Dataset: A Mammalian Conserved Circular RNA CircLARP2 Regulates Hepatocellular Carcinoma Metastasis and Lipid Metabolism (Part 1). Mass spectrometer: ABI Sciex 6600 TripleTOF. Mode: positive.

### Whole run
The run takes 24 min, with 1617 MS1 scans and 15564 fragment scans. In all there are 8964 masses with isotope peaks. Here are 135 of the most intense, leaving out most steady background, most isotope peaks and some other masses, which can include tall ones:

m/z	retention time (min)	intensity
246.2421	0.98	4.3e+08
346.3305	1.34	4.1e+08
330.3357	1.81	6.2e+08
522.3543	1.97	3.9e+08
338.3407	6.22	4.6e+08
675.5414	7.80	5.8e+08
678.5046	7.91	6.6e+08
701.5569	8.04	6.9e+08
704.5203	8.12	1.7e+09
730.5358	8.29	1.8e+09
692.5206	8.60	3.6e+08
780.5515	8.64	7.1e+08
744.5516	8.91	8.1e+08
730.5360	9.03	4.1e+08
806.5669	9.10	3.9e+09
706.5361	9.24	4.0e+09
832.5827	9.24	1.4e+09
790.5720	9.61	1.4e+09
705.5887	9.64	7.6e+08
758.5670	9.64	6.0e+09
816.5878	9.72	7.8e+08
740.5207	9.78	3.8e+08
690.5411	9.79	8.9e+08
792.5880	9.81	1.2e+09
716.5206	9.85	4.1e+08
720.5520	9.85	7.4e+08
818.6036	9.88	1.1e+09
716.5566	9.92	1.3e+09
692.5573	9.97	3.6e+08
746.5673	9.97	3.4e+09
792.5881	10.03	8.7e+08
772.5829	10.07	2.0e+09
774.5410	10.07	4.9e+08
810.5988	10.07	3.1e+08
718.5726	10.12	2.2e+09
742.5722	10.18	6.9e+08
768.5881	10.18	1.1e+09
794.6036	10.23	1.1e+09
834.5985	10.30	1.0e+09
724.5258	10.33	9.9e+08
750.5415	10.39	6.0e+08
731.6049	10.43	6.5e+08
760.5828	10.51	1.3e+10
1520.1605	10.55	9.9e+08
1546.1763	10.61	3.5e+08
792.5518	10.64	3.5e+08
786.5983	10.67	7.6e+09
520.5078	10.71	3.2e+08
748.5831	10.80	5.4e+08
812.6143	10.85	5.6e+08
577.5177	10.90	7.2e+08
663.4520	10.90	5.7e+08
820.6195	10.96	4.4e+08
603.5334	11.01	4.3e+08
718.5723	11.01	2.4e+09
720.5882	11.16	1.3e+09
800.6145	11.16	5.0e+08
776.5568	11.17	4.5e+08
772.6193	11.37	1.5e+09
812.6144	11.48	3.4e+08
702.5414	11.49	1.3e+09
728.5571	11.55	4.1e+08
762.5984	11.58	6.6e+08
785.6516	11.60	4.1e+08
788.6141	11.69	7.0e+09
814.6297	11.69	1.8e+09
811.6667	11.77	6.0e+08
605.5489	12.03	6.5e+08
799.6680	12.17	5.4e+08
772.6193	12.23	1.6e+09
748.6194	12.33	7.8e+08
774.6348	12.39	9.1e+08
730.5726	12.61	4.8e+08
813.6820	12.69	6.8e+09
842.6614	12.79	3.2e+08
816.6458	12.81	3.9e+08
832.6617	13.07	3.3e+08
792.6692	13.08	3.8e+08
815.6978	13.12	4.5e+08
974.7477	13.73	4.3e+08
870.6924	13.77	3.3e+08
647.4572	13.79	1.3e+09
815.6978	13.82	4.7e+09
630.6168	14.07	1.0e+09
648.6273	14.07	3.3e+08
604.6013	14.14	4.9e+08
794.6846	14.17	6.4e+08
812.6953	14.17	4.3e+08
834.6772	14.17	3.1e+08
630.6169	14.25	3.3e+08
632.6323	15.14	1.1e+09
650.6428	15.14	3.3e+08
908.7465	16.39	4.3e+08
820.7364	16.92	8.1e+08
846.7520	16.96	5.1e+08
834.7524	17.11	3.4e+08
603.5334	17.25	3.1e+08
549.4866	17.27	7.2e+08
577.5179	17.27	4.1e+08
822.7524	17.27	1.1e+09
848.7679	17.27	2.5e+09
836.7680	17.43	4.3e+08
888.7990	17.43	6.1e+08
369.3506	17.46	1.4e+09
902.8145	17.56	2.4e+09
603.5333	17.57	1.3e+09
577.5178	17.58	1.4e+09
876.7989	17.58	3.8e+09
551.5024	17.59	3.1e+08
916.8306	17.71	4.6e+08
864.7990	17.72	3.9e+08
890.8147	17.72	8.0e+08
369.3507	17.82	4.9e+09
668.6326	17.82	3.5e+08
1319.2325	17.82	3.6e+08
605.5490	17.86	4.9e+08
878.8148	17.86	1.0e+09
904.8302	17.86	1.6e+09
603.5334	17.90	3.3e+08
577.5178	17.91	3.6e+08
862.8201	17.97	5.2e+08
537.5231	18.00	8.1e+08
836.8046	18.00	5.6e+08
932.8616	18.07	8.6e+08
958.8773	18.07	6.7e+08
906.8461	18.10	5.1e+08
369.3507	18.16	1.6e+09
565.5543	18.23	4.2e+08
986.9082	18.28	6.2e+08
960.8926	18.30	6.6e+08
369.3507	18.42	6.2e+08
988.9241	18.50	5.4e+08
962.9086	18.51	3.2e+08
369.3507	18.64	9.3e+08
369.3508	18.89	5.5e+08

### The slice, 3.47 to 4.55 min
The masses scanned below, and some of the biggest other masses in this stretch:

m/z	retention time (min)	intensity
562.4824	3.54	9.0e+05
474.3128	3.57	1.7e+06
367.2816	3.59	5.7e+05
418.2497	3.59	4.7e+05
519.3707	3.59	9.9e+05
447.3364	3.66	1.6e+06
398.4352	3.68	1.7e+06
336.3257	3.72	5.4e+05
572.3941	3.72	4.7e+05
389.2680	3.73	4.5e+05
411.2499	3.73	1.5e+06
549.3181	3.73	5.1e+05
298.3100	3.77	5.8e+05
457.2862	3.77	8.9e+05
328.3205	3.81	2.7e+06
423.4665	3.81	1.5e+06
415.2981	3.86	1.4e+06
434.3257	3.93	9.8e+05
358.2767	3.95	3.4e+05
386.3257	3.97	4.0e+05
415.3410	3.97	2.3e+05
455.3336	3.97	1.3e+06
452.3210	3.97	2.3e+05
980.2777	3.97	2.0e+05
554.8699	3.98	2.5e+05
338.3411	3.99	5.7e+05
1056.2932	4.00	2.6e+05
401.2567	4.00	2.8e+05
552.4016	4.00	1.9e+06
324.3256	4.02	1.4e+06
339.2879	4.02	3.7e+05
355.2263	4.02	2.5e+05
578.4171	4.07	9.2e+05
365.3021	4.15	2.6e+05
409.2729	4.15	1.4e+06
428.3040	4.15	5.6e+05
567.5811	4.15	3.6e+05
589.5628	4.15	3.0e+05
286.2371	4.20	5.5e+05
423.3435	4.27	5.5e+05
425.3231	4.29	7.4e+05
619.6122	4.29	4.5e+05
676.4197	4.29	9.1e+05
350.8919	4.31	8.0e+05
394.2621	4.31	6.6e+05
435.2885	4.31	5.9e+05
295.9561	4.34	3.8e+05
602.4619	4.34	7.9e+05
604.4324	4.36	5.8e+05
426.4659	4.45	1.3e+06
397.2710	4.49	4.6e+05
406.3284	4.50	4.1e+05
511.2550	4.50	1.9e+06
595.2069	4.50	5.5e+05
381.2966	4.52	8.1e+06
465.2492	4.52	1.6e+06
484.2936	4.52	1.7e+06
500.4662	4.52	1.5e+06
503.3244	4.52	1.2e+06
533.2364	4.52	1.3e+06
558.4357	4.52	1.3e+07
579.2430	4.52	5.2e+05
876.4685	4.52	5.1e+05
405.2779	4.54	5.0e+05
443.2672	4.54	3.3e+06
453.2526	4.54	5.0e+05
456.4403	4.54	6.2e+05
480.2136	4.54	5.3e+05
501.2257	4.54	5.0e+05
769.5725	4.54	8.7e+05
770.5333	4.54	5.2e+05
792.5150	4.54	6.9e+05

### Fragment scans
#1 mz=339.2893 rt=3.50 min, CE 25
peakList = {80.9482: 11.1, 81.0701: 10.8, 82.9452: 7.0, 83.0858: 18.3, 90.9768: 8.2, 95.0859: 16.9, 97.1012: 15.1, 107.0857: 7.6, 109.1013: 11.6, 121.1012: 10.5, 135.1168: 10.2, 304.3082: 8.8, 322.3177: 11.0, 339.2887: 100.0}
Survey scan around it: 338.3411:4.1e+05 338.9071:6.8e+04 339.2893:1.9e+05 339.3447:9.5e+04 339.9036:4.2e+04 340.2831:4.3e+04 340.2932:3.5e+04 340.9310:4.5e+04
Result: Ion formula C21H39O3+; adduct and structure open. (p = 1.00). Likely class: Glycerolipids.
Peaks:
- 81.0701 C6H9+
- 83.0858 C6H11+
- 95.0859 C7H11+
- 97.1012 C7H13+
- 107.0857 C8H11+
- 109.1013 C8H13+
- 121.1012 C9H13+
- 135.1168 C10H15+
- 339.2887 C21H39O3+ precursor

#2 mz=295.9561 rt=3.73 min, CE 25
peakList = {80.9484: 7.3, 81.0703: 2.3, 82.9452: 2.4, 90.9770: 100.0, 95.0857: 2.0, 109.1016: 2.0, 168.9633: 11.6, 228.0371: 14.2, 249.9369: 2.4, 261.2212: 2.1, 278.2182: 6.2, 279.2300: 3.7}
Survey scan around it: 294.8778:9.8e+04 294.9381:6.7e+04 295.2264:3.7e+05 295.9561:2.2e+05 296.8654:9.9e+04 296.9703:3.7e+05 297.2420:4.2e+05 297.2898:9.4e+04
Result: Reads as inorganic or metal-containing ion. (p = 0.80)

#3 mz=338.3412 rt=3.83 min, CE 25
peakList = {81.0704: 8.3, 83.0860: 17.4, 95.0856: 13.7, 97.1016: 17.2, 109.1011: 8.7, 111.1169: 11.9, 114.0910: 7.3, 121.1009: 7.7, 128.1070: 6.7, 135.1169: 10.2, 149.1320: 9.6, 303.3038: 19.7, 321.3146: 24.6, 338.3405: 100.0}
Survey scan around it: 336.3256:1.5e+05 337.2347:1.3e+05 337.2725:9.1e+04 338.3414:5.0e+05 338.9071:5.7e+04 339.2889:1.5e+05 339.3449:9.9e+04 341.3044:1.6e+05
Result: C22H44NO+; most likely C22H43NO as [M+H]+. No structure assigned. (p = 0.97). Likely class: Fatty Acyls.
Peaks:
- 81.0704 C6H9+
- 83.0860 C6H11+
- 95.0856 C7H11+
- 97.1016 C7H13+
- 109.1011 C8H13+
- 111.1169 C8H15+
- 114.0910 C6H12NO+
- 121.1009 C9H13+
- 128.1070 C7H14NO+
- 135.1169 C10H15+
- 149.1320 C11H17+
- 321.3146 C22H41O+ (loss of NH3)
- 338.3405 C22H44NO+ precursor

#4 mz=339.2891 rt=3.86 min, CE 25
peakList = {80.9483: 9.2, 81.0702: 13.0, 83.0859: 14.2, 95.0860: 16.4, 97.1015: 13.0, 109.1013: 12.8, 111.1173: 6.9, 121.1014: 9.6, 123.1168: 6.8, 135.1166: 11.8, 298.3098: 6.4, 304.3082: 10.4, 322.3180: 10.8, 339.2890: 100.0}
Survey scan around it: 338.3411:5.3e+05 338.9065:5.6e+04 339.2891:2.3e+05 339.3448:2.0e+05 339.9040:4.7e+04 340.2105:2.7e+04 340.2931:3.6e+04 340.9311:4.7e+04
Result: Ion formula C21H39O3+; adduct and structure open. (p = 1.00). Likely class: Glycerolipids.
Peaks:
- 81.0702 C6H9+
- 83.0859 C6H11+
- 95.0860 C7H11+
- 97.1015 C7H13+
- 109.1013 C8H13+
- 111.1173 C8H15+
- 121.1014 C9H13+
- 123.1168 C9H15+
- 135.1166 C10H15+
- 339.2890 C21H39O3+ precursor

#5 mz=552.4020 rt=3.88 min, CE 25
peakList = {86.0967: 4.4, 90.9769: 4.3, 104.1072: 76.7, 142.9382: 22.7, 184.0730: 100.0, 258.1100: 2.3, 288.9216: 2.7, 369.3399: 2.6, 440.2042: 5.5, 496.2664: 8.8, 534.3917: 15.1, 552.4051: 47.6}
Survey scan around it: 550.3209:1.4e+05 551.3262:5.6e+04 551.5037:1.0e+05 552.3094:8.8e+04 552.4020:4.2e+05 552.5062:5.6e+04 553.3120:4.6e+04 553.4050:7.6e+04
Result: Level 3: LPC 20:0 | C28H58NO7P | [M+H]+. The spectrum gives chain length, not branching or attachment site.
Peaks:
- 86.0967 C5H12N+
- 104.1072 C5H14NO+
- 184.0730 C5H15NO4P+
- 534.3917 C28H57NO6P+ (loss of H2O)
- 552.4051 C28H59NO7P+ precursor

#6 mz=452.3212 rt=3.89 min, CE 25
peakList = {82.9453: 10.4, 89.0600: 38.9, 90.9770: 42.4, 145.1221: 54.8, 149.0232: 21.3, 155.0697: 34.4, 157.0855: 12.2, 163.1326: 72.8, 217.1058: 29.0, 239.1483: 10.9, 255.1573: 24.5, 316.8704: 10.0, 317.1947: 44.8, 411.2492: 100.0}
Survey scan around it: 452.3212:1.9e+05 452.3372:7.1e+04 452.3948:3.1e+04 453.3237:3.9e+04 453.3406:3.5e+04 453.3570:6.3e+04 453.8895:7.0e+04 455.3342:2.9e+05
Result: Ion formula C22H46NO8+; adduct and structure open.

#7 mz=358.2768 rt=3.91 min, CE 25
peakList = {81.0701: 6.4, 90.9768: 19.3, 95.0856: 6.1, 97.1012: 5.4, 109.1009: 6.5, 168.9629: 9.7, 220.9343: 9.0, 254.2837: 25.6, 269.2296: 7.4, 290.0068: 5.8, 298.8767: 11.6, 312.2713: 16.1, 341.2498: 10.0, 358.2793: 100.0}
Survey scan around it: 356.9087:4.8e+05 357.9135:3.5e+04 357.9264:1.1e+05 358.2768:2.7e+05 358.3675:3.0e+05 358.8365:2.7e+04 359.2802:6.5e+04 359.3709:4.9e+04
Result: C20H40NO2S+; most likely C20H39NO2S as [M+H]+. No structure assigned. (p = 0.77) The spectrum may be mixed.
Ranked candidates for C20H39NO2S [M+H]+:
- CCCCCCCCCCCCCCCCC1NC(C(=O)O)CS1 (in silico) 0.19
- not listed 0.81
Peaks:
- 81.0701 C6H9+
- 95.0856 C7H11+
- 97.1012 C7H13+
- 109.1009 C8H13+
- 254.2837 C17H36N+
- 269.2296 C17H33S+ (loss of C3H7NO2)
- 312.2713 C19H38NS+ (loss of CH2O2)
- 358.2793 C20H40NO2S+ precursor

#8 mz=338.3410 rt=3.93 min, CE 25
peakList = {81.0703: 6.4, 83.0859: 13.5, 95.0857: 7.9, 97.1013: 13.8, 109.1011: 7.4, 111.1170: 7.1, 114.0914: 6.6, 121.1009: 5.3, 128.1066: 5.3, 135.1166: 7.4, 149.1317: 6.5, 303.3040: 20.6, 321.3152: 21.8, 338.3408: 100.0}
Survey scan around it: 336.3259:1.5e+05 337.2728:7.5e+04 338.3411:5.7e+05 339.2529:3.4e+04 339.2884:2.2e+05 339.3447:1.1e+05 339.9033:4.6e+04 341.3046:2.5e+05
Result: C22H44NO+; most likely C22H43NO as [M+H]+. No structure assigned. (p = 0.97). Likely class: Fatty Acyls.
Peaks:
- 81.0703 C6H9+
- 83.0859 C6H11+
- 95.0857 C7H11+
- 97.1013 C7H13+
- 109.1011 C8H13+
- 111.1170 C8H15+
- 114.0914 C6H12NO+
- 121.1009 C9H13+
- 128.1066 C7H14NO+
- 135.1166 C10H15+
- 149.1317 C11H17+
- 303.3040 C22H39+ (loss of H2O + NH3)
- 321.3152 C22H41O+ (loss of NH3)
- 338.3408 C22H44NO+ precursor

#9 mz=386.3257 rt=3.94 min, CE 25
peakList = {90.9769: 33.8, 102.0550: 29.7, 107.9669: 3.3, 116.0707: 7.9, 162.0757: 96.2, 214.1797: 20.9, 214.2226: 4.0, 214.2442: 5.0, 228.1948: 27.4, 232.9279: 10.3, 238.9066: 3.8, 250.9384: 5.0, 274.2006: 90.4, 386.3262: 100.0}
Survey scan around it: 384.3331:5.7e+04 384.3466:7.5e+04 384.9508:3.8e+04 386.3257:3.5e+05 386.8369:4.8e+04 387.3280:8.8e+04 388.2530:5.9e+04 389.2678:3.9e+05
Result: Low-mass fragments fit 116.0707 C5H10NO2+, 102.0550 C4H8NO2+.

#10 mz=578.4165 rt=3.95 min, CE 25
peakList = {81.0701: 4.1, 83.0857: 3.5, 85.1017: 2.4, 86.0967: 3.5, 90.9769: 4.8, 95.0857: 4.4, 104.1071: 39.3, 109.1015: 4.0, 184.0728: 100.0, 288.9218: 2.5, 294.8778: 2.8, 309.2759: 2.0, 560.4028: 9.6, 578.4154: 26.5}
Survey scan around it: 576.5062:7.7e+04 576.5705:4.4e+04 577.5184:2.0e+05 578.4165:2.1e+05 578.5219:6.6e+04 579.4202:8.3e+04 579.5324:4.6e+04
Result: Lipid: LPC 22:1 (C30H60NO7P, [M+H]+).
Peaks:
- 81.0701 C6H9+
- 95.0857 C7H11+
- 104.1071 C5H14NO+
- 109.1015 C8H13+
- 184.0728 C5H15NO4P+
- 578.4154 C30H61NO7P+ precursor

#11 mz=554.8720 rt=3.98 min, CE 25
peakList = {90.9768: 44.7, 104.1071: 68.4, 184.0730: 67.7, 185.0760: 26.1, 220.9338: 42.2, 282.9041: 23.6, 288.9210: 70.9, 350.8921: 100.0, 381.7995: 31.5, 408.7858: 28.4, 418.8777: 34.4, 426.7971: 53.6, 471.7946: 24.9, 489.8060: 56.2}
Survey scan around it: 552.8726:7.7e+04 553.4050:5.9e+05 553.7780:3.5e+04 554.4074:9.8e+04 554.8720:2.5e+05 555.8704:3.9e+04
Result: Reads as inorganic or metal-containing ion. (p = 0.80)

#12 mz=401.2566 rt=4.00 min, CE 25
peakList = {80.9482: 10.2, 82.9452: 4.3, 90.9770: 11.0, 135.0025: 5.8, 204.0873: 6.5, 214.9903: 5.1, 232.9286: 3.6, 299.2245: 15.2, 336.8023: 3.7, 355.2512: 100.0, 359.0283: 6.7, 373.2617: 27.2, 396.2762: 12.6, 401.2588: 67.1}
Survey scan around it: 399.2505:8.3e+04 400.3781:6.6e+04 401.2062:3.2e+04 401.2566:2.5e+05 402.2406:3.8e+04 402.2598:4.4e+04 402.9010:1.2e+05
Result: Mass differences fit CO to 373.2617, CH2O2 to 355.2512.

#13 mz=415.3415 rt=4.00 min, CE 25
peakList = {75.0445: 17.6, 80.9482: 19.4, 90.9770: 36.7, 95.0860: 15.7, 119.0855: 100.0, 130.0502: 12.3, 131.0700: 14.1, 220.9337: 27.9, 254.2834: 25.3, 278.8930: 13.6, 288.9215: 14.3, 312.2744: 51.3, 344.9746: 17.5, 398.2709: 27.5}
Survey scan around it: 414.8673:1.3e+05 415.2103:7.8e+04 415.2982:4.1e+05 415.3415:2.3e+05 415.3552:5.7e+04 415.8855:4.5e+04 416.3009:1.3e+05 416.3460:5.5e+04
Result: Low-mass fragments fit 131.0700 C6H11O3+, 130.0502 C5H8NO3+, 119.0855 C9H11+, 95.0860 C7H11+, 75.0445 C3H7O2+. The spectrum may be mixed.

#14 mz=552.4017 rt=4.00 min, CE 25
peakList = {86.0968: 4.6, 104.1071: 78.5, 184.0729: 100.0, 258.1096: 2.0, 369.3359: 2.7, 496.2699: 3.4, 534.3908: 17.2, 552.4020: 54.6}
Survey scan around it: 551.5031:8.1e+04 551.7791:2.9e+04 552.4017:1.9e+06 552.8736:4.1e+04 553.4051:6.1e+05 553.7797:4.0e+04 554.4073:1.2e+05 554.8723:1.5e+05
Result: Fragments are those of a lysophosphatidylcholine. Mass fits LPC 20:0, C28H58NO7P, as [M+H]+.
Peaks:
- 86.0968 C5H12N+
- 104.1071 C5H14NO+
- 184.0729 C5H15NO4P+
- 534.3908 C28H57NO6P+ (loss of H2O)
- 552.4020 C28H59NO7P+ precursor

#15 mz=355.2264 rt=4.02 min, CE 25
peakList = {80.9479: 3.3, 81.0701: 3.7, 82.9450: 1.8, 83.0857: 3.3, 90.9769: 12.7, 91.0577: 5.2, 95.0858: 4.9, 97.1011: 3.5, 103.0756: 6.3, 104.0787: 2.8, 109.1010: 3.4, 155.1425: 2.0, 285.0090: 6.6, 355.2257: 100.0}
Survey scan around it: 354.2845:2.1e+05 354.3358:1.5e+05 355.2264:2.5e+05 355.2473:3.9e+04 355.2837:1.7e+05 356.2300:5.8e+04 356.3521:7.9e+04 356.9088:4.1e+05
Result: Tentative composition C23H31O3+. The call may need more than this one scan. The spectrum may be mixed.

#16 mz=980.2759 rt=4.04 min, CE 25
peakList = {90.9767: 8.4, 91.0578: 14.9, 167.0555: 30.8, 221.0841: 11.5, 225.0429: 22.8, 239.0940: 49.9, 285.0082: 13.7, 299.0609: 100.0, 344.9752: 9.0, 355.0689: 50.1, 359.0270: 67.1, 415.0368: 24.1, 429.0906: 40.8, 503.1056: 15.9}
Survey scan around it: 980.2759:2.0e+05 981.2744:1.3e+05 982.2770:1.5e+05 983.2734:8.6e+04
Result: Reads as siloxane background ion. (p = 0.95)

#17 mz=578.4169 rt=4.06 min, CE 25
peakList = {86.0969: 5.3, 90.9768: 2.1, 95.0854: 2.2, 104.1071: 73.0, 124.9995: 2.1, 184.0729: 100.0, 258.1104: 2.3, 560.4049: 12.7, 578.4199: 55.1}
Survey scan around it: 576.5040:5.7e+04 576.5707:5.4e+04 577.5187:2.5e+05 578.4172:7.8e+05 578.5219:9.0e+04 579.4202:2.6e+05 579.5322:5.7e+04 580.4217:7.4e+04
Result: Fragments are those of a lysophosphatidylcholine. Mass fits LPC 22:1, C30H60NO7P, as [M+H]+. The chain is known only by its carbons and double bonds.
Peaks:
- 86.0969 C5H12N+
- 104.1071 C5H14NO+
- 184.0729 C5H15NO4P+
- 578.4199 C30H61NO7P+ precursor

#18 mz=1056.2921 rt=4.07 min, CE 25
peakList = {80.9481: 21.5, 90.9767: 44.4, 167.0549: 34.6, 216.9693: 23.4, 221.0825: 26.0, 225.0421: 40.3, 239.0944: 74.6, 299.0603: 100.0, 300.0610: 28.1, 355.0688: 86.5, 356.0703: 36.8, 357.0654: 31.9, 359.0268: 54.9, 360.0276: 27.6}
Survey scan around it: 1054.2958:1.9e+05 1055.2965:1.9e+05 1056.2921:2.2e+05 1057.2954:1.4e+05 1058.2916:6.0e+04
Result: Reads as siloxane background ion. (p = 0.95)

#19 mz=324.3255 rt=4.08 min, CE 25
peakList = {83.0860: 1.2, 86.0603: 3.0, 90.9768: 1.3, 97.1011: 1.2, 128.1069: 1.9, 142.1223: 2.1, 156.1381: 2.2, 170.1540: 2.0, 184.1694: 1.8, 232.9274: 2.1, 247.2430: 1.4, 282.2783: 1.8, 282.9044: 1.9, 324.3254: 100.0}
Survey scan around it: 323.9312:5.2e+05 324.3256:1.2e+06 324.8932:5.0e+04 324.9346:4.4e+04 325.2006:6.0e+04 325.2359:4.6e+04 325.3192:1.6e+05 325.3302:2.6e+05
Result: C21H42NO+; most likely C21H41NO as [M+H]+. No structure assigned. (p = 0.89). Likely class: Fatty Acyls.
Ranked candidates for C21H41NO [M+H]+:
- N-propyloctadec-9-enamide, CCCCCCCCC=CCCCCCCCC(=O)NCCC 0.29
- not listed 0.71
Peaks:
- 83.0860 C6H11+
- 86.0603 C4H8NO+
- 97.1011 C7H13+
- 128.1069 C7H14NO+
- 142.1223 C8H16NO+
- 156.1381 C9H18NO+
- 170.1540 C10H20NO+
- 184.1694 C11H22NO+
- 247.2430 C18H31+
- 324.3254 C21H42NO+ precursor

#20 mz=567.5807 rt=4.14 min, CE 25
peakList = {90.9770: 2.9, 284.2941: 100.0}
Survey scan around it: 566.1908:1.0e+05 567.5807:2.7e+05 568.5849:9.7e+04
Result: Ion formula C36H75N2O2+; adduct and structure open. (p = 0.98).
Peaks:
- 284.2941 C18H38NO+

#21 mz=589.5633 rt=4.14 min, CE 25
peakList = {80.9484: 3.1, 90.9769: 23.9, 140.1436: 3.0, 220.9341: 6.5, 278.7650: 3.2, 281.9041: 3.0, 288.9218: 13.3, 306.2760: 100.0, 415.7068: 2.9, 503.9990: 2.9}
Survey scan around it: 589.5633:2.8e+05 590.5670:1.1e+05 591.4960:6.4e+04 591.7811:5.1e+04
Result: Ion formula C36H74N2NaO2+; adduct and structure open. Another ion of the same compound would help confirm this.

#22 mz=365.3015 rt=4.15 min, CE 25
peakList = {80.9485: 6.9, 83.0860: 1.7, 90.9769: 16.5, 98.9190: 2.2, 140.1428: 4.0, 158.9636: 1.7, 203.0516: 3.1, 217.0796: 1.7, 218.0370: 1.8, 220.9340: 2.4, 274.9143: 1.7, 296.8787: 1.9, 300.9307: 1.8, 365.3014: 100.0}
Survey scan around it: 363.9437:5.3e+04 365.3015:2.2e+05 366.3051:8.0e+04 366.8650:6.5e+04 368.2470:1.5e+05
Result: Low-mass fragments fit 83.0860 C6H11+.

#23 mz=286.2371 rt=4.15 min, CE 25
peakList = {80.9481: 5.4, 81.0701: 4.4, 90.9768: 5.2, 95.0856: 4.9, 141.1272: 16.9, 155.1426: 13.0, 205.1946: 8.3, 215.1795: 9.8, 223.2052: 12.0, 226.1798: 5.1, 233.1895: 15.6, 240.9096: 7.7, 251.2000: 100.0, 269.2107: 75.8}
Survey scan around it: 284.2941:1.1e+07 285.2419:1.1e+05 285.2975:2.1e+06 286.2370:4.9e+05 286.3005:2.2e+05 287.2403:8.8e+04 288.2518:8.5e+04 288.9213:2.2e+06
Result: C16H32NO3+; most likely C16H28O3 as [M+NH4]+. No structure assigned. (p = 0.84).
Peaks:
- 81.0701 C6H9+
- 95.0856 C7H11+
- 141.1272 C9H17O+
- 155.1426 C10H19O+
- 205.1946 C15H25+
- 215.1795 C16H23+
- 223.2052 C15H27O+ (loss of CH5NO2)
- 226.1798 C13H24NO2+ (loss of C3H8O)
- 233.1895 C16H25O+ (loss of 2 H2O + NH3)
- 251.2000 C16H27O2+ (loss of H2O + NH3)
- 269.2107 C16H29O3+ (loss of NH3)

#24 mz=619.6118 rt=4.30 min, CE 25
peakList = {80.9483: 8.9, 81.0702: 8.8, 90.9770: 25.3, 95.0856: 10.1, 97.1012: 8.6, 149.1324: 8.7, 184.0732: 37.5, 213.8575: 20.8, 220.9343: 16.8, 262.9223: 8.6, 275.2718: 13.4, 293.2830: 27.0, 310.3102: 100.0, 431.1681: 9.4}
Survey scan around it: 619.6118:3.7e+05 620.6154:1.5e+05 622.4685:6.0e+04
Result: Possibly a dimer of the ion at 310.3102. Low-mass fragments fit 149.1324 C11H17+, 97.1012 C7H13+, 95.0856 C7H11+, 81.0702 C6H9+.

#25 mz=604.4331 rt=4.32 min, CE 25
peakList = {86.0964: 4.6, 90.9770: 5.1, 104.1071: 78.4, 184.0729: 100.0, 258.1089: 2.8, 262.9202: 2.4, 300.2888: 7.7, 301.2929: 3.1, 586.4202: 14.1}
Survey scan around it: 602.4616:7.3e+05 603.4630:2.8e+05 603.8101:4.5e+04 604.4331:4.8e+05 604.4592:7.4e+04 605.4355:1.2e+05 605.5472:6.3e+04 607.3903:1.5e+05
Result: LPC 24:2, C32H62NO7P, [M+H]+; lysophosphatidylcholine by its class-specific fragments. Double-bond position and branching are not determined.
Peaks:
- 86.0964 C5H12N+
- 104.1071 C5H14NO+
- 184.0729 C5H15NO4P+

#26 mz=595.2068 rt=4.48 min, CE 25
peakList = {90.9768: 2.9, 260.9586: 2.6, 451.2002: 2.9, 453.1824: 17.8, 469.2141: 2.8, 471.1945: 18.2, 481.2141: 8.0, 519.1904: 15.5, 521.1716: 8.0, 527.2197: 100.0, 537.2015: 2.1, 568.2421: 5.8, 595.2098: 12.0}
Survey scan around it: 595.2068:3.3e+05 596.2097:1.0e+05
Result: Ranked ion formulas (unconfirmed): C34H31N2O8+, score 0.66. The first would be C34H30N2O8 as [M+H]+. Under C34H31N2O8+: assigned ions: 521.1716 C31H25N2O6+, 519.1904 C32H27N2O5+, 481.2141 C30H29N2O4+, 471.1945 C33H27O3+, 453.1824 C28H25N2O4+.

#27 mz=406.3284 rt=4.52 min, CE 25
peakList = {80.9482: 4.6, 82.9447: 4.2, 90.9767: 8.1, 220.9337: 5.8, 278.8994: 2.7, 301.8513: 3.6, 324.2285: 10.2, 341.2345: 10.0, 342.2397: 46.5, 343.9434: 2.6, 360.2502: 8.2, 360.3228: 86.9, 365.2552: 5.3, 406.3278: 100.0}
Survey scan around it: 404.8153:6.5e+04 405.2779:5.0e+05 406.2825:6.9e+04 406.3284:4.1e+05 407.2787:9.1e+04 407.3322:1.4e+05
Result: Tentative composition C23H45NNaO3+. Another ion of the same compound would help confirm this.

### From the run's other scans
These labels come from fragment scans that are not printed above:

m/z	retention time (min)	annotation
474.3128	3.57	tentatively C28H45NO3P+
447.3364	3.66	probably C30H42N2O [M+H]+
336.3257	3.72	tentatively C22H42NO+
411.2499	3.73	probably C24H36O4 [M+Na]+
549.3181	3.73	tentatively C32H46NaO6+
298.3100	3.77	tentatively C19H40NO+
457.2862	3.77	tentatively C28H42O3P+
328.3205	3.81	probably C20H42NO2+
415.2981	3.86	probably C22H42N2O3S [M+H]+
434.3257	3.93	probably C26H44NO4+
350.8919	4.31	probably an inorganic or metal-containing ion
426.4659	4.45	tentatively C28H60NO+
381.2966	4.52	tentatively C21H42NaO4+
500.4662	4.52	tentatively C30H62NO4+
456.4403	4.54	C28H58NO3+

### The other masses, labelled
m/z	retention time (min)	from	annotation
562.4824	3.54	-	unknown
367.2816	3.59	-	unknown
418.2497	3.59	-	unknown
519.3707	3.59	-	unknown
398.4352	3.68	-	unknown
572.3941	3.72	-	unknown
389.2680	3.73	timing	probably [M+H]+ of the molecule that gives 411.2499 (C24H36O4)
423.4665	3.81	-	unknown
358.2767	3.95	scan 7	probably C20H39NO2S [M+H]+ (the spectrum may be mixed)
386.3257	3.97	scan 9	unknown
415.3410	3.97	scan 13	unknown
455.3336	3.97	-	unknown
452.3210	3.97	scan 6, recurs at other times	probably C22H46NO8+ (perhaps background, or a peak's tail)
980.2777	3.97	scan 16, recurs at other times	probably a siloxane background ion (perhaps background, or a peak's tail)
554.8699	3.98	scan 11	probably an inorganic or metal-containing ion
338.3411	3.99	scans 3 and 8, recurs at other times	probably C22H43NO [M+H]+ (perhaps background, or a peak's tail)
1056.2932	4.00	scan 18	probably a siloxane background ion
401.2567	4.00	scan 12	unknown
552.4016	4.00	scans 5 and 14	LPC 20:0, C28H58NO7P [M+H]+
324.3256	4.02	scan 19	probably C21H41NO [M+H]+
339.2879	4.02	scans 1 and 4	C21H39O3+
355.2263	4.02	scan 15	tentatively C23H31O3+ (the spectrum may be mixed)
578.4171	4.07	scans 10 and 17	LPC 22:1, C30H60NO7P [M+H]+
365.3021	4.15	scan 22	unknown
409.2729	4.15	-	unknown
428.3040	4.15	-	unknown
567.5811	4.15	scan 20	C36H75N2O2+
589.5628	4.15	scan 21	probably C36H74N2NaO2+
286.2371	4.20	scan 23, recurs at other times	probably C16H28O3 [M+NH4]+ (perhaps background, or a peak's tail)
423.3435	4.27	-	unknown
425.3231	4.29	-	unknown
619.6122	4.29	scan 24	unknown
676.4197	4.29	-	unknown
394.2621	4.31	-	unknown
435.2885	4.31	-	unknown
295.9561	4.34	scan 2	probably an inorganic or metal-containing ion
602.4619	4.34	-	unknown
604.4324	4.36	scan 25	LPC 24:2, C32H62NO7P [M+H]+
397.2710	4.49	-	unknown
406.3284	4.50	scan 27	tentatively C23H45NNaO3+
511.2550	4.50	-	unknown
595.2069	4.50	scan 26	unknown
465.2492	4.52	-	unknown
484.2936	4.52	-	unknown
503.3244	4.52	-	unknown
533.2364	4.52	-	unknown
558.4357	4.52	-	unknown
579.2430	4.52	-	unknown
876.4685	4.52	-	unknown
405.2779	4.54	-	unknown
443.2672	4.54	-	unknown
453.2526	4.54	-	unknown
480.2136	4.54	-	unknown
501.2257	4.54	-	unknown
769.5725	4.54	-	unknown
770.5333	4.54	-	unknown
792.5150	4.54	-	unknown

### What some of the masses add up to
- At 3.73 min, 2 masses probably come from one molecule, C24H36O4: 411.2499 [M+Na]+ and 389.2680 [M+H]+.